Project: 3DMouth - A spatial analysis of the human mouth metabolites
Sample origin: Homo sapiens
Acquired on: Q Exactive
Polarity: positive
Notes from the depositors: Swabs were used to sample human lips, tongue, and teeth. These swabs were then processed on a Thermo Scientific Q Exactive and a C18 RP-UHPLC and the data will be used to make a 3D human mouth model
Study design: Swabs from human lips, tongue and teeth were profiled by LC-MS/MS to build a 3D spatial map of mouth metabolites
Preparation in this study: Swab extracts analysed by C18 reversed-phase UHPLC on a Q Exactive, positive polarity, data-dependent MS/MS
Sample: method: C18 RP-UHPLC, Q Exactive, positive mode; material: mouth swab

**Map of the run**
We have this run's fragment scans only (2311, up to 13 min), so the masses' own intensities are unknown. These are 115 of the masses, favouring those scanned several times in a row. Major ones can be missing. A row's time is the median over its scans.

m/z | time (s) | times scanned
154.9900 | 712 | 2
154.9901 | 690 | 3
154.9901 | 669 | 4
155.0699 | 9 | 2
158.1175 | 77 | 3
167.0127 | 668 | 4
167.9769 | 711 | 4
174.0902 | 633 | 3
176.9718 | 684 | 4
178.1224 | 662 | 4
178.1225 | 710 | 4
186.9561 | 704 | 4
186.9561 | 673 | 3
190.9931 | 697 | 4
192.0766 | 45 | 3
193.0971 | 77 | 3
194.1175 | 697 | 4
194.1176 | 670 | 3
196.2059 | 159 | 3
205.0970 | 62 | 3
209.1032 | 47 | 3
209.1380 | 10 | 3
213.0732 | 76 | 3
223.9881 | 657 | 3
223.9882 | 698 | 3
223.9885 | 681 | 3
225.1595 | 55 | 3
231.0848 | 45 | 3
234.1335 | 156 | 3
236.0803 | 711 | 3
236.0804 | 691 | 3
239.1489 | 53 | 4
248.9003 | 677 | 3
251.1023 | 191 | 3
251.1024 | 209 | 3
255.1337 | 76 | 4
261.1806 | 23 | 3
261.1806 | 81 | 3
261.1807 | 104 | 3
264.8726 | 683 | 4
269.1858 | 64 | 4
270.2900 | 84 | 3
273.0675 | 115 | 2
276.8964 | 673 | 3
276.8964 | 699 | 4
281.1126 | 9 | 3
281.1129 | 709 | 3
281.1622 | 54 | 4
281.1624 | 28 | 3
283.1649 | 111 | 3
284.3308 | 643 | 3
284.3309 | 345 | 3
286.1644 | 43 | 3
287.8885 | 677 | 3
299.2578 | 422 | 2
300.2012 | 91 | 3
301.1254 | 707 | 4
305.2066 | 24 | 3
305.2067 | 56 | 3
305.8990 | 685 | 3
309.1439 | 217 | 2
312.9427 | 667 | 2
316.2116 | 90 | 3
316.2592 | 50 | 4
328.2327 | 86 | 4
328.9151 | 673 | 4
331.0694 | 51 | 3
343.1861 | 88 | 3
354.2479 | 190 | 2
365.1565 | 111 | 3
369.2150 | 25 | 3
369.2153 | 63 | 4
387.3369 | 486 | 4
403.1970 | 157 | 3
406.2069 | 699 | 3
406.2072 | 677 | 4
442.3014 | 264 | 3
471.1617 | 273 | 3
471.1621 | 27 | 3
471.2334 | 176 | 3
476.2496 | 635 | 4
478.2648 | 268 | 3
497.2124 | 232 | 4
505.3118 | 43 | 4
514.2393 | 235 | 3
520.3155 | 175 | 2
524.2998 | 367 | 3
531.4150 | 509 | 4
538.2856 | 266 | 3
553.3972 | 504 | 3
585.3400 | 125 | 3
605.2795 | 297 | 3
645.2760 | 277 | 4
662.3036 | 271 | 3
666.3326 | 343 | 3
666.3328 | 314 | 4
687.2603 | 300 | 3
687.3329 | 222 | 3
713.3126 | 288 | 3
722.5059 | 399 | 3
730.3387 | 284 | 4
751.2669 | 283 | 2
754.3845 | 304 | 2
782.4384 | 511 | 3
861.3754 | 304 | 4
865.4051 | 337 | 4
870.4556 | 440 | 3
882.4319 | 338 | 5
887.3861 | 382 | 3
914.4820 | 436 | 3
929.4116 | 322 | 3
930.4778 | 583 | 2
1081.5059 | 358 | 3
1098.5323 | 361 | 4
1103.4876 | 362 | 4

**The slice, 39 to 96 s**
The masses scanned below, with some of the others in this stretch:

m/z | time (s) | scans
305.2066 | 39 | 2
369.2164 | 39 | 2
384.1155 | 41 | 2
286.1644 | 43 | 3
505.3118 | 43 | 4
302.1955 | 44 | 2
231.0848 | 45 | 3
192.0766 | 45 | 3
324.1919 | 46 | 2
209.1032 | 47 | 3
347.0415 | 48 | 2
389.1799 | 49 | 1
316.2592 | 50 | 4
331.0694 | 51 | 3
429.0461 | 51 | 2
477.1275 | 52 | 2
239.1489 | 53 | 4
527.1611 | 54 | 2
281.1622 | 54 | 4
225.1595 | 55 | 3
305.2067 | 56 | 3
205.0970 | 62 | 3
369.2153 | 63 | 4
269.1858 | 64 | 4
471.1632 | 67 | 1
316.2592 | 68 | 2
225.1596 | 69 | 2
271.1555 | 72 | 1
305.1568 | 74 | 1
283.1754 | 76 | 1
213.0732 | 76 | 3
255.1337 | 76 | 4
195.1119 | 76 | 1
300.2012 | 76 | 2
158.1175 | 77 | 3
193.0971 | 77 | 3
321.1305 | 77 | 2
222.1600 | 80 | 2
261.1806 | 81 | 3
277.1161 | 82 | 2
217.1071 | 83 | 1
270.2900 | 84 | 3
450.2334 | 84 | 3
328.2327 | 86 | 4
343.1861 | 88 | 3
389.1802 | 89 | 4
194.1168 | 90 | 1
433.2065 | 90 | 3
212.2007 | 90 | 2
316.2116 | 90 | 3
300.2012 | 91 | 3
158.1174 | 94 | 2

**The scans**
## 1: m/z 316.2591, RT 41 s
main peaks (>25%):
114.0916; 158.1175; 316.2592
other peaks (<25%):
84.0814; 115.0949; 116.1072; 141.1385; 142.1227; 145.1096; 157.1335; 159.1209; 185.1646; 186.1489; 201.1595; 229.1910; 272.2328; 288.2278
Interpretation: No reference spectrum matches. Ranked ion formulas (unconfirmed): C16H34N3O3+, score 0.23.

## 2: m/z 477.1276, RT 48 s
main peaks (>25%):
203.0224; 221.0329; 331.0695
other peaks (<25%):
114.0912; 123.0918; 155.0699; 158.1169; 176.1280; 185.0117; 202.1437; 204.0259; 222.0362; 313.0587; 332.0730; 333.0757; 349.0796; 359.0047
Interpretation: Likely metal adduct ion.

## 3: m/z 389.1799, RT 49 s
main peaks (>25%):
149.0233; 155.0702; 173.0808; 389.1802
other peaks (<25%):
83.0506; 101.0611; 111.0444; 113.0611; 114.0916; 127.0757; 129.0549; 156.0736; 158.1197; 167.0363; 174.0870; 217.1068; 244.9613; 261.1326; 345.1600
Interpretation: Tentatively 1,4,7,14,17-pentaoxacyclotricosane-8,13,18,23-tetrone, O=C1CCCCC(=O)OCCOC(=O)CCCCC(=O)OCCOCCO1 (C18H28O9, [M+H]+).
Possible structures for C18H28O9 [M+H]+ (probability): 1,4,7,14,17-pentaoxacyclotricosane-8,13,18,23-tetrone, O=C1CCCCC(=O)OCCOC(=O)CCCCC(=O)OCCOCCO1 (65%); not listed (35%)
Peak formulas, by exact mass: 111.0444 C6H7O2+; 127.0757 C7H11O2+; 129.0549 C6H9O3+; 149.0233 C8H5O3+; 173.0808 C8H13O4+; 217.1068 C10H17O5+; 261.1326 C12H21O6+; 389.1802 C18H29O9+ precursor

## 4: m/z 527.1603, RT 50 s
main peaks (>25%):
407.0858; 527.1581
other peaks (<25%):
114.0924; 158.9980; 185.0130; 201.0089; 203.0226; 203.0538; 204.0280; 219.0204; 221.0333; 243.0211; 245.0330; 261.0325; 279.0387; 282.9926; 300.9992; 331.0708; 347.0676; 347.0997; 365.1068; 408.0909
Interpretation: [M+Na]+ of C18H32O16; a weak lead is Melezitose, OCC1OC(OC2C(O)C(CO)OC2(CO)OC2OC(CO)C(O)C(O)C2O)C(O)C(O)C1O or something close to it.

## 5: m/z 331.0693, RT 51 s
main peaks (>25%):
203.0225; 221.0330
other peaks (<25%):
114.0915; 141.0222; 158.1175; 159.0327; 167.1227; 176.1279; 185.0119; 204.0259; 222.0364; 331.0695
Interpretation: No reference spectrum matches. Ranked ion formulas (unconfirmed): C12H16N2O7P+, score 0.74. The first would be C12H15N2O7P as [M+H]+. If C12H16N2O7P+: assigned ions: 221.0330 C6H10N2O5P+, 203.0225 C6H8N2O4P+, 185.0119 C6H6N2O3P+, 114.0915 C6H12NO+. Precursor loses C6H10O4 to 185.0119.

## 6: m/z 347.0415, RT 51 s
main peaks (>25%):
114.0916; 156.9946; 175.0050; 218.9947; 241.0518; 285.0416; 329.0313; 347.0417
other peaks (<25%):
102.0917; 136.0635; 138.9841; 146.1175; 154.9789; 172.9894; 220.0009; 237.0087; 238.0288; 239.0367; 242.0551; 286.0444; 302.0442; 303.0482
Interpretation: Likely metal adduct ion.

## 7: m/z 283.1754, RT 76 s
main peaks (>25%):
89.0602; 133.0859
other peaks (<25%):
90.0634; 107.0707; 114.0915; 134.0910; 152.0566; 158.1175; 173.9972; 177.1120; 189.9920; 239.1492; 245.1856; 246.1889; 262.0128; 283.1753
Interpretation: [M+H]+ of C12H26O7, probably Hexaethylene glycol, OCCOCCOCCOCCOCCOCCO.
Possible structures for C12H26O7 [M+H]+ (probability): Hexaethylene glycol, OCCOCCOCCOCCOCCOCCO (80%); not listed (20%)
Peak formulas, by exact mass: 89.0602 C4H9O2+; 133.0859 C6H13O3+; 177.1120 C8H17O4+; 283.1753 C12H27O7+ precursor

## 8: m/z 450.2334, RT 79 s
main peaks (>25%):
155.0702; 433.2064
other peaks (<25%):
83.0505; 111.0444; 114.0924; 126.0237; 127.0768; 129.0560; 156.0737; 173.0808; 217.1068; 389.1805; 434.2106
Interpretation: [M+NH4]+ of C20H32O10, probably 1,4,7,14,17,20-hexaoxacyclohexacosane-8,13,21,26-tetrone, O=C1CCCCC(=O)OCCOCCOC(=O)CCCCC(=O)OCCOCCO1. Class: Carboxylic acids and derivatives.
Possible structures for C20H32O10 [M+NH4]+ (probability): 1,4,7,14,17,20-hexaoxacyclohexacosane-8,13,21,26-tetrone, O=C1CCCCC(=O)OCCOCCOC(=O)CCCCC(=O)OCCOCCO1 (73%); not listed (27%)
Peak formulas, by exact mass: 83.0505 C5H7O+; 111.0444 C6H7O2+; 173.0808 C8H13O4+; 217.1068 C10H17O5+; 389.1805 C18H29O9+; 433.2064 C20H33O10+

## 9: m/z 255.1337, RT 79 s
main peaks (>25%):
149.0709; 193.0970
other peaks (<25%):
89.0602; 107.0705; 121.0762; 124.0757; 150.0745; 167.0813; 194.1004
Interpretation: [M+H]+ of C12H18N2O4; a weak lead is Cc1ccc(NC(=O)OCCOCCO)cc1N or something close to it. Class: Benzene and substituted derivatives.
Possible structures for C12H18N2O4 [M+H]+ (probability): Cc1ccc(NC(=O)OCCOCCO)cc1N (39%); Cc1ccc(N)cc1NC(=O)OCCOCCO (21%); Cc1c(N)cccc1NC(=O)OCCOCCO (15%); not listed (25%)
Peak formulas, by exact mass: 89.0602 C4H9O2+; 107.0705 C4H11O3+; 121.0762 C7H9N2+; 149.0709 C8H9N2O+; 167.0813 C8H11N2O2+; 193.0970 C10H13N2O2+

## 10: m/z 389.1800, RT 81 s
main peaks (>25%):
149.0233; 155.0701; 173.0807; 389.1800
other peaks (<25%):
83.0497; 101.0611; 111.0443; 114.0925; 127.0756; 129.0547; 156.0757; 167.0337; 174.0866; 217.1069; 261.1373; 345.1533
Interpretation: Tentatively 1,4,7,14,17-pentaoxacyclotricosane-8,13,18,23-tetrone, O=C1CCCCC(=O)OCCOC(=O)CCCCC(=O)OCCOCCO1 (C18H28O9, [M+H]+).
Possible structures for C18H28O9 [M+H]+ (probability): 1,4,7,14,17-pentaoxacyclotricosane-8,13,18,23-tetrone, O=C1CCCCC(=O)OCCOC(=O)CCCCC(=O)OCCOCCO1 (65%); not listed (35%)
Peak formulas, by exact mass: 83.0497 C5H7O+; 111.0443 C6H7O2+; 127.0756 C7H11O2+; 129.0547 C6H9O3+; 149.0233 C8H5O3+; 167.0337 C8H7O4+; 173.0807 C8H13O4+; 217.1069 C10H17O5+; 345.1533 C16H25O8+; 389.1800 C18H29O9+ precursor

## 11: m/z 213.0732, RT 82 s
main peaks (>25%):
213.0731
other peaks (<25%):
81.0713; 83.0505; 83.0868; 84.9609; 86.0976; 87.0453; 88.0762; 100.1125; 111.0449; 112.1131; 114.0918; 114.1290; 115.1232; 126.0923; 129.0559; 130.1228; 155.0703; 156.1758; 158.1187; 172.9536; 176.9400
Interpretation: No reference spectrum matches. No confident formula. Low-mass fragments fit 87.0453 C4H7O2+, 83.0868 C6H11+.

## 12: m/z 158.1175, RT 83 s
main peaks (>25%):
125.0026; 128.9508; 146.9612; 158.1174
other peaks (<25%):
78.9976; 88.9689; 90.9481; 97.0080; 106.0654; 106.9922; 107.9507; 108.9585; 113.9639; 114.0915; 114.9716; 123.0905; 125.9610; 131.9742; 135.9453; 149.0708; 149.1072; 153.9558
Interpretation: Best ion formula, uncertain: C8H16NO2+. This spectrum alone may not be enough to confirm it. Some main peaks are unassigned, so the spectrum may be mixed.

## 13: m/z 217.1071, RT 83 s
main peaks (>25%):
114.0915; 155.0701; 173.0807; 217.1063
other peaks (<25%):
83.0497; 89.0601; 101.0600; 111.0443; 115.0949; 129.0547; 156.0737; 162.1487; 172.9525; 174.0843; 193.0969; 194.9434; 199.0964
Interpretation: Best ion formula, uncertain: C10H17O5+.

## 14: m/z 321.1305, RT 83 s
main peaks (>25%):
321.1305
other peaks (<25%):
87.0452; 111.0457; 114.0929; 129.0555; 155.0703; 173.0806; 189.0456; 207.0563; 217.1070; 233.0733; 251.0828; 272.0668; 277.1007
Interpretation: Appears at about the same time as scan 7, and the two masses fit one molecule, C12H26O7, as [M+H]+ there and [M+K]+ here. Tentatively Hexaethylene glycol, OCCOCCOCCOCCOCCOCCO (C12H26O7, [M+K]+). This ion alone may not settle the call.
Peak formulas, by exact mass: 87.0452 C4H7O2+; 129.0555 C6H9O3+; 173.0806 C8H13O4+; 217.1070 C10H17O5+; 321.1305 C12H26KO7+ precursor

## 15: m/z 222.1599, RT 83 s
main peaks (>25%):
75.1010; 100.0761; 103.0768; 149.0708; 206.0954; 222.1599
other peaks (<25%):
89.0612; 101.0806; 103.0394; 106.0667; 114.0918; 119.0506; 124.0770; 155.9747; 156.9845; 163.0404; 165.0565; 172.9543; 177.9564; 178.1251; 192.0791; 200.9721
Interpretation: Ion C12H20N3O+, likely [M+H]+ of C12H19N3O; structure open.

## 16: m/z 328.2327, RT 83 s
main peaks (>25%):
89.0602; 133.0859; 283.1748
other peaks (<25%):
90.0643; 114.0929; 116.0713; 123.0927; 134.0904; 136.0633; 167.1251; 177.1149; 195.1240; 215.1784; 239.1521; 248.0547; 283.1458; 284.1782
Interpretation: Best ion formula, uncertain: C14H34NO7+.
Peak formulas, by exact mass: 89.0602 C4H9O2+; 133.0859 C6H13O3+; 177.1149 C11H15NO+•; 283.1748 C12H27O7+

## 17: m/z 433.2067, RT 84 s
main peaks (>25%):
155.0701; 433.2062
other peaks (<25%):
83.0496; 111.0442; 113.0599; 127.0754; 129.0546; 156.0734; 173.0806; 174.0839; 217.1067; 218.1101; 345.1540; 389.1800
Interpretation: Tentatively 1,4,7,14,17,20-hexaoxacyclohexacosane-8,13,21,26-tetrone, O=C1CCCCC(=O)OCCOCCOC(=O)CCCCC(=O)OCCOCCO1 (C20H32O10, [M+H]+).
Possible structures for C20H32O10 [M+H]+ (probability): 1,4,7,14,17,20-hexaoxacyclohexacosane-8,13,21,26-tetrone, O=C1CCCCC(=O)OCCOCCOC(=O)CCCCC(=O)OCCOCCO1 (67%); not listed (33%)
Peak formulas, by exact mass: 83.0496 C5H7O+; 111.0442 C6H7O2+; 127.0754 C7H11O2+; 129.0546 C6H9O3+; 173.0806 C8H13O4+; 217.1067 C10H17O5+; 389.1800 C18H29O9+; 433.2062 C20H33O10+ precursor

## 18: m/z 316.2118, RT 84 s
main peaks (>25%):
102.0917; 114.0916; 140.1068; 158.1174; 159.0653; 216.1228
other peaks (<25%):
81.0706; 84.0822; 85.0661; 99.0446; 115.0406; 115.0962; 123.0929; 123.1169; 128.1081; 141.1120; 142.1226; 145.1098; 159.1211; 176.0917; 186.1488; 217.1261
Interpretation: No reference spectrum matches. Ranked ion formulas (unconfirmed): C16H30NO5+, score 0.71. The first would be C16H29NO5 as [M+H]+. If C16H30NO5+: assigned product ions: 216.1228 C10H18NO4+, 186.1488 C10H20NO2+, 176.0917 C7H14NO4+, 159.0653 C7H11O4+, 158.1174 C8H16NO2+, 142.1226 C8H16NO+, 140.1068 C8H14NO+, 128.1081 C7H14NO+, 123.1169 C9H15+, 114.0916 C6H12NO+, 102.0917 C5H12NO+, 99.0446 C5H7O2+, 85.0661 C5H9O+, 81.0706 C6H9+.

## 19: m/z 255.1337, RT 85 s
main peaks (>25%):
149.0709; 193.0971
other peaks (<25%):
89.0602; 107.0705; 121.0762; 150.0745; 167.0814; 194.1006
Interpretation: [M+H]+ of C12H18N2O4; a weak lead is Cc1ccc(NC(=O)OCCOCCO)cc1N or something close to it.
Possible structures for C12H18N2O4 [M+H]+ (probability): Cc1ccc(NC(=O)OCCOCCO)cc1N (39%); Cc1ccc(N)cc1NC(=O)OCCOCCO (21%); Cc1c(N)cccc1NC(=O)OCCOCCO (15%); not listed (25%)
Peak formulas, by exact mass: 89.0602 C4H9O2+; 107.0705 C4H11O3+; 121.0762 C7H9N2+; 149.0709 C8H9N2O+; 167.0814 C8H11N2O2+; 193.0971 C10H13N2O2+

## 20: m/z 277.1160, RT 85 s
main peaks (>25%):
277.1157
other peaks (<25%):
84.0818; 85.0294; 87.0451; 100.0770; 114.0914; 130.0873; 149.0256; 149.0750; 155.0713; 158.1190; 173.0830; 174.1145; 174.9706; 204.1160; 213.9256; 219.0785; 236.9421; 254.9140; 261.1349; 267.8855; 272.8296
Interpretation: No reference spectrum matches. No confident formula. Low-mass fragments fit 158.1190 C8H16NO2+, 130.0873 C6H12NO2+, 100.0770 C5H10NO+, 87.0451 C4H7O2+, 85.0294 C4H5O2+, 84.0818 C5H10N+. Often a marker: 84.0818 (lysine or pipecolate immonium); isomers are possible.

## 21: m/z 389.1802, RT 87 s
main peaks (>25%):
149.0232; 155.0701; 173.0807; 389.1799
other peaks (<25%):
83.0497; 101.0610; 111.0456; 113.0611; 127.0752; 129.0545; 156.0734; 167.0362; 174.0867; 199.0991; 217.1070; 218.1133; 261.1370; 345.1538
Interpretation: Tentatively 1,4,7,14,17-pentaoxacyclotricosane-8,13,18,23-tetrone, O=C1CCCCC(=O)OCCOC(=O)CCCCC(=O)OCCOCCO1 (C18H28O9, [M+H]+).
Possible structures for C18H28O9 [M+H]+ (probability): 1,4,7,14,17-pentaoxacyclotricosane-8,13,18,23-tetrone, O=C1CCCCC(=O)OCCOC(=O)CCCCC(=O)OCCOCCO1 (65%); not listed (35%)
Peak formulas, by exact mass: 83.0497 C5H7O+; 127.0752 C7H11O2+; 129.0545 C6H9O3+; 149.0232 C8H5O3+; 173.0807 C8H13O4+; 217.1070 C10H17O5+; 345.1538 C16H25O8+; 389.1799 C18H29O9+ precursor

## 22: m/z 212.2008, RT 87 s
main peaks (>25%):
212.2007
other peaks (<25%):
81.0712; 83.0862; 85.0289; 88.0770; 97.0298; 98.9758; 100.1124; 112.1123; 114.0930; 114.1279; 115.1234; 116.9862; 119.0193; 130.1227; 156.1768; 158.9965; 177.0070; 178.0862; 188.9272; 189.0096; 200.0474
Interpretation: Ion C13H26NO+, likely [M+H]+ of C13H25NO; structure open.

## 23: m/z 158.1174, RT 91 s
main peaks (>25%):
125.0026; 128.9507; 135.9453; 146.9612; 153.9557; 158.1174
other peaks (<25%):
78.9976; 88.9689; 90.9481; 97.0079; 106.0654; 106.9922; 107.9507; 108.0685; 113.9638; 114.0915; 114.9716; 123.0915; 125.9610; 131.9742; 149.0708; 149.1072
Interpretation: Best ion formula, uncertain: C8H16NO2+. This spectrum alone may not be enough to confirm it. Some main peaks are unassigned, so the spectrum may be mixed.

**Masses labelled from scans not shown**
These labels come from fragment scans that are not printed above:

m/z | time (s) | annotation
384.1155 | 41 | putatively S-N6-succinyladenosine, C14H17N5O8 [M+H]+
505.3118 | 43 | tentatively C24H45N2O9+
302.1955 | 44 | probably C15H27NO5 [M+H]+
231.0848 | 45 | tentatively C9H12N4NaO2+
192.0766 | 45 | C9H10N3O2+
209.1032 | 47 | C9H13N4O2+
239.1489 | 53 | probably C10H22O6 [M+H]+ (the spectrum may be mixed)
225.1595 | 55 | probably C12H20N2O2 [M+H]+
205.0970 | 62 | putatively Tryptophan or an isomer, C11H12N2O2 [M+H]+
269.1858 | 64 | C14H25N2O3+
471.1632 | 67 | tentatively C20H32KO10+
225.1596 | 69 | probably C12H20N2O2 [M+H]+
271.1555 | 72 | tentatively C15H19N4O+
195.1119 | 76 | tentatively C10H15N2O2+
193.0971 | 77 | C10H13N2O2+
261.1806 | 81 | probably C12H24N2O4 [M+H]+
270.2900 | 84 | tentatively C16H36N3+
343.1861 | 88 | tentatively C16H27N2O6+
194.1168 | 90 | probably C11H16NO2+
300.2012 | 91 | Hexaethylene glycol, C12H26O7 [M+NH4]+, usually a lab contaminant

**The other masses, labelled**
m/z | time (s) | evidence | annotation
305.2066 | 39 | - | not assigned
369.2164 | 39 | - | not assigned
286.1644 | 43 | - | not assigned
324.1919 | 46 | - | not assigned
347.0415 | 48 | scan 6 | probably a metal adduct ion
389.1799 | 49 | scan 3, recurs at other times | tentatively 1,4,7,14,17-pentaoxacyclotricosane-8,13,18,23-tetrone, C18H28O9 [M+H]+, usually a lab contaminant (perhaps background, or a peak's tail)
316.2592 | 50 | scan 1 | not assigned
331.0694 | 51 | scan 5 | not assigned
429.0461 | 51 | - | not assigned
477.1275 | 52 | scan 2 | probably a metal adduct ion
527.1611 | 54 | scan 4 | tentatively Melezitose or an isomer, C18H32O16 [M+Na]+
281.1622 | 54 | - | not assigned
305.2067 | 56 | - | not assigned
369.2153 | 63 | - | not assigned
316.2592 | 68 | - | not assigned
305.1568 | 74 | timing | probably [M+Na]+ of the molecule that gives 283.1754 (likely Hexaethylene glycol), usually a lab contaminant
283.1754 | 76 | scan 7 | likely Hexaethylene glycol, C12H26O7 [M+H]+, usually a lab contaminant
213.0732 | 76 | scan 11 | not assigned
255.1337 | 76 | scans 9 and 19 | tentatively Cc1ccc(NC(=O)OCCOCCO)cc1N or an isomer, C12H18N2O4 [M+H]+
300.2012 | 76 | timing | probably [M+NH4]+ of the molecule that gives 283.1754 (likely Hexaethylene glycol), usually a lab contaminant
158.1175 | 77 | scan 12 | tentatively C8H16NO2+ (the spectrum may be mixed)
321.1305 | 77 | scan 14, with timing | probably [M+K]+ of the molecule that gives 283.1754 (likely Hexaethylene glycol), usually a lab contaminant
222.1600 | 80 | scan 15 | probably C12H19N3O [M+H]+
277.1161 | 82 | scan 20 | not assigned
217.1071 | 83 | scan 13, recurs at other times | tentatively C10H17O5+ (perhaps background, or a peak's tail)
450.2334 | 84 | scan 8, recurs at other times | likely 1,4,7,14,17,20-hexaoxacyclohexacosane-8,13,21,26-tetrone, C20H32O10 [M+NH4]+, usually a lab contaminant (perhaps background, or a peak's tail)
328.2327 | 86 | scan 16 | tentatively C14H34NO7+, in a PEG-type series, so probably a contaminant
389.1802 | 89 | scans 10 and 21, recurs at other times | tentatively 1,4,7,14,17-pentaoxacyclotricosane-8,13,18,23-tetrone, C18H28O9 [M+H]+, usually a lab contaminant (perhaps background, or a peak's tail)
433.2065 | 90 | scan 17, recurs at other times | tentatively 1,4,7,14,17,20-hexaoxacyclohexacosane-8,13,21,26-tetrone, C20H32O10 [M+H]+, usually a lab contaminant (perhaps background, or a peak's tail)
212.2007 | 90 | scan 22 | probably C13H25NO [M+H]+
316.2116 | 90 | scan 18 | not assigned
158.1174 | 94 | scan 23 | tentatively C8H16NO2+ (the spectrum may be mixed)

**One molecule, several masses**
- At 76 s, 4 masses probably come from one molecule, likely Hexaethylene glycol (C12H26O7), usually a lab contaminant: 283.1754 [M+H]+, 305.1568 [M+Na]+, 300.2012 [M+NH4]+ and 321.1305 [M+K]+.